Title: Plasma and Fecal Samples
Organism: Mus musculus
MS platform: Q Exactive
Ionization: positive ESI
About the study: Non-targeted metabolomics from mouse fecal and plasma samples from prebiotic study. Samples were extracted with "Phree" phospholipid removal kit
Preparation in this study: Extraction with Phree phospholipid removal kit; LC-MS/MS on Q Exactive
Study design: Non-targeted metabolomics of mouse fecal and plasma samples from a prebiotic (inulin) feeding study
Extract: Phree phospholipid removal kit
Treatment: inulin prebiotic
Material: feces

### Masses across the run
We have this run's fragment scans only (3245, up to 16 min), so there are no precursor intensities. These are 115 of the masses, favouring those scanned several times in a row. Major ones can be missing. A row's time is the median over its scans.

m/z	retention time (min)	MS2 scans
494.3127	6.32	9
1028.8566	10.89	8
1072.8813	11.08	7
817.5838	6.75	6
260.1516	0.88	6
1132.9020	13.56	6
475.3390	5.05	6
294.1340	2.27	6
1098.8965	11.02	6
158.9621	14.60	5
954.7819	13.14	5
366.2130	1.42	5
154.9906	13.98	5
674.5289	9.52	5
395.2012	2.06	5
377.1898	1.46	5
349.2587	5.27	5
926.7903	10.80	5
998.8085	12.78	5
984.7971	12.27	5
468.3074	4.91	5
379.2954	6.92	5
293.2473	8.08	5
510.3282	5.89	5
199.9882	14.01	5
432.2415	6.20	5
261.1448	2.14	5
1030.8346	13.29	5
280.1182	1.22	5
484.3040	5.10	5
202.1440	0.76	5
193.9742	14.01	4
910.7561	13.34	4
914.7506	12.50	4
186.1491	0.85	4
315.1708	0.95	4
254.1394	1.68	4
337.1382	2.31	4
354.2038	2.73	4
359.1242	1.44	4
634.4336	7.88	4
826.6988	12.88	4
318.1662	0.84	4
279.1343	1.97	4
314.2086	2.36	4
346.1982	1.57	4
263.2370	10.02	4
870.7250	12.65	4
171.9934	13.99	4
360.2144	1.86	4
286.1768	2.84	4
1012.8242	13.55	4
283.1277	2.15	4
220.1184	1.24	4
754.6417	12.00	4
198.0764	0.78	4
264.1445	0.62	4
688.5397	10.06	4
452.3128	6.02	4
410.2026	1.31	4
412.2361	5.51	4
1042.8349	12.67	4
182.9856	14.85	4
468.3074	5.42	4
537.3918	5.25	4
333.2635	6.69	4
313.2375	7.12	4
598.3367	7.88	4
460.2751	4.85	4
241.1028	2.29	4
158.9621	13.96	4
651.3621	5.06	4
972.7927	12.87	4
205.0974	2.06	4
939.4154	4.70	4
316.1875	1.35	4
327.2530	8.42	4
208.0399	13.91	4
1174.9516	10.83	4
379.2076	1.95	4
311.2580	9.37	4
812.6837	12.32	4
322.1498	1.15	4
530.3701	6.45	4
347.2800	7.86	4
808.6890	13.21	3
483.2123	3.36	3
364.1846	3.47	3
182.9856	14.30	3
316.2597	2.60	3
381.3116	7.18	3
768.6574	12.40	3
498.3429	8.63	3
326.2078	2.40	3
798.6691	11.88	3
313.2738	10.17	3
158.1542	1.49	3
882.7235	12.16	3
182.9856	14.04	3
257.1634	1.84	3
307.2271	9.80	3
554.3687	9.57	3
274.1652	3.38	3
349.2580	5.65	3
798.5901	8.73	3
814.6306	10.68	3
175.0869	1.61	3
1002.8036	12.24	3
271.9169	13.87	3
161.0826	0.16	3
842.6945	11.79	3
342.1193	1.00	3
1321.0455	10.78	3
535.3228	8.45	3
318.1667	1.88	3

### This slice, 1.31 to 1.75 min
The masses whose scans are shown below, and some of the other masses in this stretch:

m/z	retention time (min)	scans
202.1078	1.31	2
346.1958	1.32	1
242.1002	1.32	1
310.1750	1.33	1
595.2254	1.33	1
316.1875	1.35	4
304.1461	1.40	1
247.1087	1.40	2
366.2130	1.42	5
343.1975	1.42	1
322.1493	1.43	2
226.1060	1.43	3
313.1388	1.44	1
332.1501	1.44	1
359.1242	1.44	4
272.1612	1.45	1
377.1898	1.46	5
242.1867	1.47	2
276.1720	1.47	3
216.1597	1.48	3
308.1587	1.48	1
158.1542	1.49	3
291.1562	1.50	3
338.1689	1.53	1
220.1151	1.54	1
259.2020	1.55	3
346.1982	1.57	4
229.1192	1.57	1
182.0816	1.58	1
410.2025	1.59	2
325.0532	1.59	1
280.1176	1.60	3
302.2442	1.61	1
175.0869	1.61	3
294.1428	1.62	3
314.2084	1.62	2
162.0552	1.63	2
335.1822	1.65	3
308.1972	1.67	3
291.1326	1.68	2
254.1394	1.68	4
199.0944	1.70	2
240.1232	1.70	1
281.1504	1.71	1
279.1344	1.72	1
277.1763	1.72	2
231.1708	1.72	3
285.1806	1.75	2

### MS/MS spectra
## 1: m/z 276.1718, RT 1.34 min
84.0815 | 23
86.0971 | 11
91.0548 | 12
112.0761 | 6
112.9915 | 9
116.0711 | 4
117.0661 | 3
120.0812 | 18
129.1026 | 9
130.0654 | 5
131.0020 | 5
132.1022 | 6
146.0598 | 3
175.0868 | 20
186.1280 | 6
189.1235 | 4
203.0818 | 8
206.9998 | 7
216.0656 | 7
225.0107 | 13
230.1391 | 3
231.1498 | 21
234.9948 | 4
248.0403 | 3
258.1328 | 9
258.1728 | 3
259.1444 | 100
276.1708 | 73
Composition C15H22N3O2+; not identified further. Class: Carboxylic acids and derivatives.
Fragment ions:
276.1708 = C15H22N3O2+ (precursor)
259.1444 = C15H19N2O2+ loss of NH3
231.1498 = C14H19N2O+ loss of CH3NO
203.0818 = C11H11N2O2+ loss of C4H11N
186.1280 = C13H16N+ loss of C2H6N2O2
175.0868 = C10H11N2O+
132.1022 = C6H14NO2+
130.0654 = C9H8N+
129.1026 = C6H13N2O+
120.0812 = C8H10N+
116.0711 = C5H10NO2+
112.0761 = C6H10NO+
91.0548 = C7H7+
86.0971 = C5H12N+
84.0815 = C5H10N+
Possible structures for C15H21N3O2 [M+H]+ (probability):
3-(4-aminobutyl)-6-benzylpiperazine-2,5-dione, NCCCCC1NC(=O)C(Cc2ccccc2)NC1=O, p=0.41
other, p=0.59

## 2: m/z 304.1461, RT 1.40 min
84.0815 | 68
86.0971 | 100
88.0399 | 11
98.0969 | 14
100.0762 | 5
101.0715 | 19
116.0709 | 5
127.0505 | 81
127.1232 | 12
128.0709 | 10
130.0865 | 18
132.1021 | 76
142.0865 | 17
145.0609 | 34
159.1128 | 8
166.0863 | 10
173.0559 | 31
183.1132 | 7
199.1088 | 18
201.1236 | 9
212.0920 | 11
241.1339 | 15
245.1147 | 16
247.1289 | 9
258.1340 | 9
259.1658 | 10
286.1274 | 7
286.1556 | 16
Fragments with one fitting formula: 127.0505 C5H7N2O2+, 101.0715 C4H9N2O+, 100.0762 C5H10NO+, 98.0969 C6H12N+, 88.0399 C3H6NO2+, 86.0971 C5H12N+, 84.0815 C5H10N+. Possible markers: 86.0971 (leucine or isoleucine immonium), 84.0815 (lysine or pipecolate immonium).

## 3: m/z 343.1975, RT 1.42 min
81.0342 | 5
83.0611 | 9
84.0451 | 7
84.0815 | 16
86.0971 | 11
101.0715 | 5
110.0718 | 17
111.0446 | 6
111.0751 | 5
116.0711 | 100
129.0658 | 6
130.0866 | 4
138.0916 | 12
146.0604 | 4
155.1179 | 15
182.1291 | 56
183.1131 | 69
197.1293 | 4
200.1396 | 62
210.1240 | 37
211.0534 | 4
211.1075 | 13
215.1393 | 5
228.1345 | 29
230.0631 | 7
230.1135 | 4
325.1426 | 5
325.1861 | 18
Likely formula C15H26N4O5 ([M+H]+, ion C15H27N4O5+).
Fragment ions:
228.1345 = C10H18N3O3+
215.1393 = C10H19N2O3+
211.1075 = C10H15N2O3+
210.1240 = C10H16N3O2+
200.1396 = C9H18N3O2+
197.1293 = C10H17N2O2+
183.1131 = C9H15N2O2+
182.1291 = C9H16N3O+
155.1179 = C8H15N2O+
138.0916 = C8H12NO+
130.0866 = C6H12NO2+
129.0658 = C5H9N2O2+
116.0711 = C5H10NO2+
111.0446 = C6H7O2+
110.0718 = C5H8N3+
101.0715 = C4H9N2O+
86.0971 = C5H12N+
84.0815 = C5H10N+
84.0451 = C4H6NO+
83.0611 = C4H7N2+
81.0342 = C5H5O+

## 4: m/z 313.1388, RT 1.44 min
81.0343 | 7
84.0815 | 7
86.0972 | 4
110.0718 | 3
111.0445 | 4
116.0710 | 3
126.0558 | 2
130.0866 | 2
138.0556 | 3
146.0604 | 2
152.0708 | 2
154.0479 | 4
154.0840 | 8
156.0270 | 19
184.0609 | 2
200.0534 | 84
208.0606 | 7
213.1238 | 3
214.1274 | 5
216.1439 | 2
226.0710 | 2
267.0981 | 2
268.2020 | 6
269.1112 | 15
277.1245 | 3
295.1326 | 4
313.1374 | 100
Likely formula C12H22N2O6 ([M+Na]+, ion C12H22N2NaO6+). Class: Carboxylic acids and derivatives.
Fragment ions:
313.1374 = C12H22N2NaO6+ (precursor)
269.1112 = C10H18N2NaO5+ loss of C2H4O
208.0606 = C10H10NO4+
200.0534 = C6H11NNaO5+
156.0270 = C4H7NNaO4+
154.0840 = C6H13NNaO2+
154.0479 = C5H9NNaO3+
111.0445 = C6H7O2+
86.0972 = C5H12N+
84.0815 = C5H10N+
81.0343 = C5H5O+

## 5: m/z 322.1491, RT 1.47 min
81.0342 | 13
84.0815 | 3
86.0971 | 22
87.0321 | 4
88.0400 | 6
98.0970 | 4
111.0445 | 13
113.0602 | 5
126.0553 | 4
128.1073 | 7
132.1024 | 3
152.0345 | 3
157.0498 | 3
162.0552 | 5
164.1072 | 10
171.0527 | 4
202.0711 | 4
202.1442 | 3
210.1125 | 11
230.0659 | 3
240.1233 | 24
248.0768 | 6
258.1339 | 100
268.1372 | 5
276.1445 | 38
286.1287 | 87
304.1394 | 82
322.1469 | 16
Likely formula C13H23NO8 ([M+H]+, ion C13H24NO8+). Class: Carboxylic acids and derivatives.
Fragment ions:
322.1469 = C13H24NO8+ (precursor)
304.1394 = C13H22NO7+ loss of H2O
286.1287 = C13H20NO6+ loss of 2 H2O
276.1445 = C12H22NO6+ loss of CH2O2
258.1339 = C12H20NO5+ loss of CH2O2 + H2O
248.0768 = C9H14NO7+ loss of C4H10O
240.1233 = C12H18NO4+
210.1125 = C11H16NO3+
164.1072 = C10H14NO+
162.0552 = C9H8NO2+
128.1073 = C7H14NO+
113.0602 = C6H9O2+
111.0445 = C6H7O2+
88.0400 = C3H6NO2+
86.0971 = C5H12N+
81.0342 = C5H5O+

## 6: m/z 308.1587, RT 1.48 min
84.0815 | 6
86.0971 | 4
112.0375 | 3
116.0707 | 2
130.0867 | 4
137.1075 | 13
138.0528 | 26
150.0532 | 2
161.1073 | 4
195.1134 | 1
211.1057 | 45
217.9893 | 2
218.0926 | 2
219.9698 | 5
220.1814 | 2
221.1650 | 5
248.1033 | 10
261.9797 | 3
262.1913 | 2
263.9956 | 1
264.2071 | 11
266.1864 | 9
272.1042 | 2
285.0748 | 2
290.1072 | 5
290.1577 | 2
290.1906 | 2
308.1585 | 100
Likely formula C13H23N3O4 ([M+Na]+, ion C13H23N3NaO4+).
Fragment ions:
308.1585 = C13H23N3NaO4+ (precursor)
248.1033 = C12H17NaO4+•
221.1650 = C13H21N2O+ loss of H2NNaO3
211.1057 = C8H16N2NaO3+ loss of C5H7NO
161.1073 = C10H13N2+
150.0532 = C6H9NNaO2+
138.0528 = C5H9NNaO2+
137.1075 = C8H13N2+
130.0867 = C6H12NO2+
116.0707 = C5H10NO2+
112.0375 = C3H7NNaO2+
86.0971 = C5H12N+
84.0815 = C5H10N+
Possible structures for C13H23N3O4 [M+Na]+ (probability):
Ala-Val-Pro, CC(N)C(=O)NC(C(=O)N1CCCC1C(=O)O)C(C)C, p=0.23
other, p=0.77

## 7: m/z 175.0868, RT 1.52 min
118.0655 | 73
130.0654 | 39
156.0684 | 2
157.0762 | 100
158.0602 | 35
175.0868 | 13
Composition C10H11N2O+; not identified further.
Fragment ions:
175.0868 = C10H11N2O+ (precursor)
158.0602 = C10H8NO+ loss of NH3
157.0762 = C10H9N2+ loss of H2O
130.0654 = C9H8N+ loss of CH3NO
118.0655 = C8H8N+ loss of C2H3NO

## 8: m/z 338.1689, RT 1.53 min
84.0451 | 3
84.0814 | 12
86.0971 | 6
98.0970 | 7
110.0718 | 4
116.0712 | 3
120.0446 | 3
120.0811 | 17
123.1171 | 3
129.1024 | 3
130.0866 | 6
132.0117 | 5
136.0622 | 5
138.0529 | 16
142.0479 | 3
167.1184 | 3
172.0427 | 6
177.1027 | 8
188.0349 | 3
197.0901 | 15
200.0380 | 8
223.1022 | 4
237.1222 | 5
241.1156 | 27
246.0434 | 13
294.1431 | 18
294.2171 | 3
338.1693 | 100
Tentative composition C14H25N3NaO5+.
Fragment ions:
338.1693 = C14H25N3NaO5+ (precursor)
294.1431 = C12H21N3NaO4+ loss of C2H4O
241.1156 = C9H18N2NaO4+ loss of C5H7NO
237.1222 = C10H18N2NaO3+
197.0901 = C7H14N2NaO3+
177.1027 = C10H13N2O+
167.1184 = C9H15N2O+
142.0479 = C4H9NNaO3+
138.0529 = C5H9NNaO2+
130.0866 = C6H12NO2+
129.1024 = C6H13N2O+
123.1171 = C9H15+
120.0811 = C8H10N+
120.0446 = C7H6NO+
116.0712 = C5H10NO2+
110.0718 = C5H8N3+
98.0970 = C6H12N+
86.0971 = C5H12N+
84.0814 = C5H10N+
84.0451 = C4H6NO+

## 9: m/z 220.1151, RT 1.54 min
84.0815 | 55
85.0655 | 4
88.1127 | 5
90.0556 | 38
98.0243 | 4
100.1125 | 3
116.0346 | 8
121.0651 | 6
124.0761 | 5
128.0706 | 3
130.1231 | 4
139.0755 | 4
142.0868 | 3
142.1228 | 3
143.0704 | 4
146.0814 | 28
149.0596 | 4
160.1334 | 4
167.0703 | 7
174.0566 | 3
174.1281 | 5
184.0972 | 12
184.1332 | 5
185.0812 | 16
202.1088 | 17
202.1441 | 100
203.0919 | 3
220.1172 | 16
Fragments with one fitting formula: 174.1281 C12H16N+, 146.0814 C6H12NO3+, 84.0815 C5H10N+. Possible markers: 84.0815 (lysine or pipecolate immonium).

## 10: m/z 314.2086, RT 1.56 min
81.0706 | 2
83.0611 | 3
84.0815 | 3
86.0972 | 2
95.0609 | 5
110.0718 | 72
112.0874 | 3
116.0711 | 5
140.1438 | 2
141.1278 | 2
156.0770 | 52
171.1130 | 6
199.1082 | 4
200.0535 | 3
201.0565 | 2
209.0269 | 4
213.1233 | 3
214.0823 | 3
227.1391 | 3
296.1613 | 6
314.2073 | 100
Tentative composition C15H28N3O4+. This spectrum alone may not be enough to confirm it.
Fragment ions:
314.2073 = C15H28N3O4+ (precursor)
214.0823 = C8H12N3O4+
213.1233 = C10H17N2O3+
199.1082 = C9H15N2O3+
171.1130 = C8H15N2O2+
156.0770 = C6H10N3O2+
116.0711 = C5H10NO2+
112.0874 = C5H10N3+
110.0718 = C5H8N3+
95.0609 = C5H7N2+
84.0815 = C5H10N+
83.0611 = C4H7N2+

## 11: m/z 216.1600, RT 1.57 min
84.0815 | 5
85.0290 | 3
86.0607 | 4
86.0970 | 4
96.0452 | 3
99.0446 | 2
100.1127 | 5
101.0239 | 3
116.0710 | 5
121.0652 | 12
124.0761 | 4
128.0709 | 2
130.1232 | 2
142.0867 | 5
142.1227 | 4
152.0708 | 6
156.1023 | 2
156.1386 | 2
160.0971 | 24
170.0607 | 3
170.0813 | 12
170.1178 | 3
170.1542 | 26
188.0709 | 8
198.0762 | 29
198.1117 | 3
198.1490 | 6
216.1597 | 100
Likely formula C11H21NO3 ([M+H]+, ion C11H22NO3+).
Fragment ions:
216.1597 = C11H22NO3+ (precursor)
198.1490 = C11H20NO2+ loss of H2O
170.1542 = C10H20NO+ loss of CH2O2
170.1178 = C9H16NO2+ loss of C2H6O
160.0971 = C7H14NO3+ loss of C4H8
156.1386 = C9H18NO+ loss of C2H4O2
156.1023 = C8H14NO2+ loss of C3H8O
142.1227 = C8H16NO+ loss of C3H6O2
142.0867 = C7H12NO2+ loss of C4H10O
130.1232 = C7H16NO+ loss of C4H6O2
128.0709 = C6H10NO2+ loss of C5H12O
121.0652 = C8H9O+
116.0710 = C5H10NO2+
101.0239 = C4H5O3+
100.1127 = C6H14N+
99.0446 = C5H7O2+
96.0452 = C5H6NO+
86.0970 = C5H12N+
86.0607 = C4H8NO+
85.0290 = C4H5O2+
84.0815 = C5H10N+

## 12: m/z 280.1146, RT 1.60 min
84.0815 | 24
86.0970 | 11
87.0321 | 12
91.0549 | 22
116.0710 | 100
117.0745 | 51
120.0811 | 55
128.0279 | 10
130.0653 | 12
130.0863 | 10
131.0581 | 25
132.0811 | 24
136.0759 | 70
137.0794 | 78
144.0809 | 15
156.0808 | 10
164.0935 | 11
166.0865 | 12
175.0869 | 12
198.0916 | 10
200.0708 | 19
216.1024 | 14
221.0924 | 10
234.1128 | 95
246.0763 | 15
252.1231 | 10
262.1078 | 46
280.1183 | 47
Fragments with one fitting formula: 164.0935 C7H10N5+, 156.0808 C11H10N+, 144.0809 C10H10N+, 136.0759 C8H10NO+, 130.0653 C9H8N+, 120.0811 C8H10N+, 116.0710 C5H10NO2+, 91.0549 C7H7+, 86.0970 C5H12N+, 84.0815 C5H10N+. Possible markers: 136.0759 (tyrosine immonium), 120.0811 (phenylalanine immonium), 91.0549 (benzyl or tropylium).

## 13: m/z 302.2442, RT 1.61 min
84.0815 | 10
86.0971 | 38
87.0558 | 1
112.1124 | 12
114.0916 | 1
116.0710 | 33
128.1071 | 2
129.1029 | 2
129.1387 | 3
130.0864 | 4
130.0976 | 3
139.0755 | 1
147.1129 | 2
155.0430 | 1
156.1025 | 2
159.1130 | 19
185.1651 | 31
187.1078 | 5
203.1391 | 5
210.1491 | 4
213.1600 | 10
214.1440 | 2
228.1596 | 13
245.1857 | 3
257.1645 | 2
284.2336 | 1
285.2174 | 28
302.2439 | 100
Likely formula C15H31N3O3 ([M+H]+, ion C15H32N3O3+). Class: Carboxylic acids and derivatives.
Fragment ions:
302.2439 = C15H32N3O3+ (precursor)
285.2174 = C15H29N2O3+ loss of NH3
245.1857 = C12H25N2O3+ loss of C3H7N
228.1596 = C12H22NO3+ loss of C3H10N2
214.1440 = C11H20NO3+ loss of C4H12N2
213.1600 = C11H21N2O2+ loss of C4H11NO
210.1491 = C12H20NO2+
203.1391 = C9H19N2O3+ loss of C6H13N
187.1078 = C8H15N2O3+
185.1651 = C10H21N2O+
159.1130 = C7H15N2O2+
156.1025 = C8H14NO2+
147.1129 = C6H15N2O2+
130.0976 = C5H12N3O+
130.0864 = C6H12NO2+
129.1387 = C7H17N2+
129.1029 = C6H13N2O+
128.1071 = C7H14NO+
116.0710 = C5H10NO2+
112.1124 = C7H14N+
86.0971 = C5H12N+
84.0815 = C5H10N+

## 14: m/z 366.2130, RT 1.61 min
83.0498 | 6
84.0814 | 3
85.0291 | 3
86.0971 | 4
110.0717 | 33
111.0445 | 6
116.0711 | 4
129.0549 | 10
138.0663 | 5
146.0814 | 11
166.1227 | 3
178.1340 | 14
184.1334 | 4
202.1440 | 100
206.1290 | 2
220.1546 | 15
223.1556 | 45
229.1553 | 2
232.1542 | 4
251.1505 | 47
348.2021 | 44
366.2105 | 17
Tentative formulas, best first: C16H32NO8+ 0.89. If C16H32NO8+: assigned product ions: 348.2021 C16H30NO7+, 251.1505 C11H23O6+, 223.1556 C10H23O5+, 220.1546 C10H22NO4+, 202.1440 C10H20NO3+, 146.0814 C6H12NO3+, 129.0549 C6H9O3+, 116.0711 C5H10NO2+, 111.0445 C6H7O2+, 86.0971 C5H12N+, 83.0498 C5H7O+. Precursor loses H2O to 348.2021, C6H10O4 to 220.1546.

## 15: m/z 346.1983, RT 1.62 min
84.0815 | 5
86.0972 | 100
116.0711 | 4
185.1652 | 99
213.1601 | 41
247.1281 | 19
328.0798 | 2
Likely formula C15H27N3O6 ([M+H]+, ion C15H28N3O6+). Class: Polypeptides.
Fragment ions:
213.1601 = C11H21N2O2+
185.1652 = C10H21N2O+
86.0972 = C5H12N+
84.0815 = C5H10N+

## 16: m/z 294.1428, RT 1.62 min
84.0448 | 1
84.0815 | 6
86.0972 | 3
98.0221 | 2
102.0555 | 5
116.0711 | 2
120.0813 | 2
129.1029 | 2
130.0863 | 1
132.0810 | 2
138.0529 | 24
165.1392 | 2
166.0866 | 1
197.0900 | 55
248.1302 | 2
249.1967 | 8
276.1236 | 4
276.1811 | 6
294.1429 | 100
[M+Na]+ of C12H21N3O4; a weak lead is Gly-Val-Pro, CC(C)C(NC(=O)CN)C(=O)N1CCCC1C(=O)O or something close to it. Class: Carboxylic acids and derivatives.
Fragment ions:
294.1429 = C12H21N3NaO4+ (precursor)
197.0900 = C7H14N2NaO3+ loss of C5H7NO
165.1392 = C10H17N2+
138.0529 = C5H9NNaO2+
120.0813 = C8H10N+
102.0555 = C4H8NO2+
86.0972 = C5H12N+
84.0815 = C5H10N+

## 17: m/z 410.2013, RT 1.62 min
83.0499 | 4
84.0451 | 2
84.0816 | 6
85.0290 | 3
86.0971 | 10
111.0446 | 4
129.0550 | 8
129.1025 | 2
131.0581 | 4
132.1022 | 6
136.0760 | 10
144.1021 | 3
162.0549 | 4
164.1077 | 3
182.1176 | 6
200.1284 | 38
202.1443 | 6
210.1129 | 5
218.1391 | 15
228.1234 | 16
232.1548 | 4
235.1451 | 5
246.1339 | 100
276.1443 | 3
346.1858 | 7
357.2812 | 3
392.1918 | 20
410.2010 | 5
Likely formula C17H31NO10 ([M+H]+, ion C17H32NO10+).
Fragment ions:
410.2010 = C17H32NO10+ (precursor)
392.1918 = C17H30NO9+ loss of H2O
346.1858 = C16H28NO7+ loss of CH2O2 + H2O
246.1339 = C11H20NO5+
228.1234 = C11H18NO4+
218.1391 = C10H20NO4+
210.1129 = C11H16NO3+
202.1443 = C10H20NO3+
200.1284 = C10H18NO3+
182.1176 = C10H16NO2+
162.0549 = C9H8NO2+
136.0760 = C8H10NO+
132.1022 = C6H14NO2+
129.0550 = C6H9O3+
111.0446 = C6H7O2+
86.0971 = C5H12N+
84.0816 = C5H10N+

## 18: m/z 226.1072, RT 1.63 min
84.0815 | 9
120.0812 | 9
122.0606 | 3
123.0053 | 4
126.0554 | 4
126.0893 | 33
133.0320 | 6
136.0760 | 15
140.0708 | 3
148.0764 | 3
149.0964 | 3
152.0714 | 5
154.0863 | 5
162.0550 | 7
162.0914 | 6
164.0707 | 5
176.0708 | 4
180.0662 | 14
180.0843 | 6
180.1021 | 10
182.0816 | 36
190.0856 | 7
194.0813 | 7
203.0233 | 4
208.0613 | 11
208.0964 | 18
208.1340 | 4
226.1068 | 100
Tentative composition C11H16NO4+. This spectrum alone may not be enough to confirm it.
Fragment ions:
226.1068 = C11H16NO4+ (precursor)
208.0964 = C11H14NO3+ loss of H2O
194.0813 = C10H12NO3+ loss of CH4O
182.0816 = C9H12NO3+ loss of C2H4O
180.1021 = C10H14NO2+ loss of CH2O2
180.0662 = C9H10NO3+ loss of C2H6O
176.0708 = C10H10NO2+
164.0707 = C9H10NO2+ loss of C2H6O2
162.0914 = C10H12NO+ loss of CH2O2 + H2O
162.0550 = C9H8NO2+
154.0863 = C8H12NO2+ loss of C3H4O2
152.0714 = C8H10NO2+ loss of C3H6O2
149.0964 = C10H13O+ loss of CH3NO3
148.0764 = C9H10NO+ loss of C2H6O3
140.0708 = C7H10NO2+ loss of C4H6O2
136.0760 = C8H10NO+ loss of C3H6O3
126.0554 = C6H8NO2+
122.0606 = C7H8NO+
120.0812 = C8H10N+
84.0815 = C5H10N+

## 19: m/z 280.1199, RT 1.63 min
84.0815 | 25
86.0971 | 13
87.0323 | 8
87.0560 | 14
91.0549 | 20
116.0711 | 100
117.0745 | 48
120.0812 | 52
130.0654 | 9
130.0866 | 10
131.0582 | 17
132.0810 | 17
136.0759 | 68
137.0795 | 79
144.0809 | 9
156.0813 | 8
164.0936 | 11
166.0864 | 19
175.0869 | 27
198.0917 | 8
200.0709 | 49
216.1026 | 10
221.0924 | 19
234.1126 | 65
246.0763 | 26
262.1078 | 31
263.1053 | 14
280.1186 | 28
Likely formula C14H17NO5 ([M+H]+, ion C14H18NO5+). Class: Carboxylic acids and derivatives.
Fragment ions:
280.1186 = C14H18NO5+ (precursor)
262.1078 = C14H16NO4+ loss of H2O
246.0763 = C13H12NO4+
234.1126 = C13H16NO3+ loss of CH2O2
216.1026 = C13H14NO2+ loss of CH2O2 + H2O
200.0709 = C12H10NO2+
198.0917 = C13H12NO+
166.0864 = C9H12NO2+
156.0813 = C11H10N+
144.0809 = C10H10N+
136.0759 = C8H10NO+
132.0810 = C9H10N+
130.0866 = C6H12NO2+
130.0654 = C9H8N+
120.0812 = C8H10N+
116.0711 = C5H10NO2+
91.0549 = C7H7+
86.0971 = C5H12N+
84.0815 = C5H10N+

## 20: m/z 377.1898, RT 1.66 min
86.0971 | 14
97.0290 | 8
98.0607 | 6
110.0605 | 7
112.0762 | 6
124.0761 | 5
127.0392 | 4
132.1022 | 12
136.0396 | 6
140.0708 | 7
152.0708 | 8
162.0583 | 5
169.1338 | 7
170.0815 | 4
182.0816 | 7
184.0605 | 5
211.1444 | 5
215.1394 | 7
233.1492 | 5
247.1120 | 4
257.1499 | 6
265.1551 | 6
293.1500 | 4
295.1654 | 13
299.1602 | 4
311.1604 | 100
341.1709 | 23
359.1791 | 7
Tentative composition C16H29N2O8+. Class: Carboxylic acids and derivatives.
Fragment ions:
341.1709 = C16H25N2O6+ loss of 2 H2O
311.1604 = C15H23N2O5+
295.1654 = C15H23N2O4+
265.1551 = C14H21N2O3+
257.1499 = C12H21N2O4+
233.1492 = C10H21N2O4+
215.1394 = C10H19N2O3+
211.1444 = C11H19N2O2+
184.0605 = C8H10NO4+
182.0816 = C9H12NO3+
169.1338 = C9H17N2O+
152.0708 = C8H10NO2+
140.0708 = C7H10NO2+
136.0396 = C7H6NO2+
132.1022 = C6H14NO2+
124.0761 = C7H10NO+
112.0762 = C6H10NO+
110.0605 = C6H8NO+
98.0607 = C5H8NO+
97.0290 = C5H5O2+
86.0971 = C5H12N+

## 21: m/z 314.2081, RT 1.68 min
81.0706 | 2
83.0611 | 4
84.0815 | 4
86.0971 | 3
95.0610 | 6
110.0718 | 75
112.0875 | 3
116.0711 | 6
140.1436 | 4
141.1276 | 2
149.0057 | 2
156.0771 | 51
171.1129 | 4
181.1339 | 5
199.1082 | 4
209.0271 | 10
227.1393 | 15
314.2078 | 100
Tentative composition C15H28N3O4+. Another ion of the same compound would help confirm this.
Fragment ions:
314.2078 = C15H28N3O4+ (precursor)
227.1393 = C11H19N2O3+ loss of C4H9NO
199.1082 = C9H15N2O3+
181.1339 = C10H17N2O+
171.1129 = C8H15N2O2+
156.0771 = C6H10N3O2+
140.1436 = C9H18N+
116.0711 = C5H10NO2+
112.0875 = C5H10N3+
110.0718 = C5H8N3+
95.0610 = C5H7N2+
86.0971 = C5H12N+
84.0815 = C5H10N+
83.0611 = C4H7N2+

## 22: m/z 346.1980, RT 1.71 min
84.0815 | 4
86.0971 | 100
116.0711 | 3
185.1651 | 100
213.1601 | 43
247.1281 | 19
Likely formula C15H27N3O6 ([M+H]+, ion C15H28N3O6+). Class: Polypeptides.
Fragment ions:
213.1601 = C11H21N2O2+
185.1651 = C10H21N2O+
86.0971 = C5H12N+

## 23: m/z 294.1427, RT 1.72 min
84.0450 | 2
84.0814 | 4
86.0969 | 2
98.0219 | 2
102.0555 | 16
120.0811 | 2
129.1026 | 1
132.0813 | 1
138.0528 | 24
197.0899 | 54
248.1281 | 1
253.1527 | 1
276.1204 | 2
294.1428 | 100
[M+Na]+ of C12H21N3O4; a weak lead is Gly-Val-Pro, CC(C)C(NC(=O)CN)C(=O)N1CCCC1C(=O)O or something close to it. Class: Carboxylic acids and derivatives.
Fragment ions:
294.1428 = C12H21N3NaO4+ (precursor)
197.0899 = C7H14N2NaO3+ loss of C5H7NO
138.0528 = C5H9NNaO2+
102.0555 = C4H8NO2+
86.0969 = C5H12N+
84.0814 = C5H10N+

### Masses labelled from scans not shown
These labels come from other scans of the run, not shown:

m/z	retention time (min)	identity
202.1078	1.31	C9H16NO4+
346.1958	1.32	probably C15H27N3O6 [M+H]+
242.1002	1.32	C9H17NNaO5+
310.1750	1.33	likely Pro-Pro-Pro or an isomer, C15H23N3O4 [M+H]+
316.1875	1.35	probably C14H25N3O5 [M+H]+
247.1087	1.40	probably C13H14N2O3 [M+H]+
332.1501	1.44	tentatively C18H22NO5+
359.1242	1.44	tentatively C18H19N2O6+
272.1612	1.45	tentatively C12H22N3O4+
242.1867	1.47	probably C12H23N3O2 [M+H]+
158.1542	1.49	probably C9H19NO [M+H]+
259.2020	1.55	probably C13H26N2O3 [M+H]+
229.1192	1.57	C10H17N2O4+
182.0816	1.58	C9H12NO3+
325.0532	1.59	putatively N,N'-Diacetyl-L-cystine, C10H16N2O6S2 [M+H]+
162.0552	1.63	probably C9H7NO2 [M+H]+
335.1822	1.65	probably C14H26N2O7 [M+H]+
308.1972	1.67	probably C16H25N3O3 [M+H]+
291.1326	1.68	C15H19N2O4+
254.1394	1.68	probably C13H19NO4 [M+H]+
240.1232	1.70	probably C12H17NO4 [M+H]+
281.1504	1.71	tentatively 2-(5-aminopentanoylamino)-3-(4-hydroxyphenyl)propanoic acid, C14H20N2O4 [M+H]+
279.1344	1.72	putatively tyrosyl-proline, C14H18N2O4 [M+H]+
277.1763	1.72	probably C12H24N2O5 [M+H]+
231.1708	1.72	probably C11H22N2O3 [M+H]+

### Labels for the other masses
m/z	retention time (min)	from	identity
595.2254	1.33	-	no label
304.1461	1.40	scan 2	no label
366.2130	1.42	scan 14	no label
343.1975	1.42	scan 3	probably C15H26N4O5 [M+H]+
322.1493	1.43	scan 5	probably C13H23NO8 [M+H]+
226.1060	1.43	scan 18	tentatively C11H16NO4+
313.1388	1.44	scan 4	probably C12H22N2O6 [M+Na]+
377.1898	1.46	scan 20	tentatively C16H29N2O8+
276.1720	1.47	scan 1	C15H22N3O2+
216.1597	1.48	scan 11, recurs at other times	probably C11H21NO3 [M+H]+ (perhaps background, or a peak's tail)
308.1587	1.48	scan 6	probably C13H23N3O4 [M+Na]+
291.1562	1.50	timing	probably [M+H]+ of the molecule that gives 313.1388 (C12H22N2O6)
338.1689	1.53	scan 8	tentatively C14H25N3NaO5+
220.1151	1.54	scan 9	no label
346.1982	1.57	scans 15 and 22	probably C15H27N3O6 [M+H]+
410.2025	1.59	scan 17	probably C17H31NO10 [M+H]+
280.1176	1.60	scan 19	probably C14H17NO5 [M+H]+
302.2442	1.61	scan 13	probably C15H31N3O3 [M+H]+
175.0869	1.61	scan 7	C10H11N2O+
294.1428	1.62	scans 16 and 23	tentatively Gly-Val-Pro or an isomer, C12H21N3O4 [M+Na]+
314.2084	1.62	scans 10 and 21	tentatively C15H28N3O4+
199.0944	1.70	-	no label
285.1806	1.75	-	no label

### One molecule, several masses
- At 1.44 min, 2 masses probably come from one molecule, C12H22N2O6: 313.1388 [M+Na]+ and 291.1562 [M+H]+.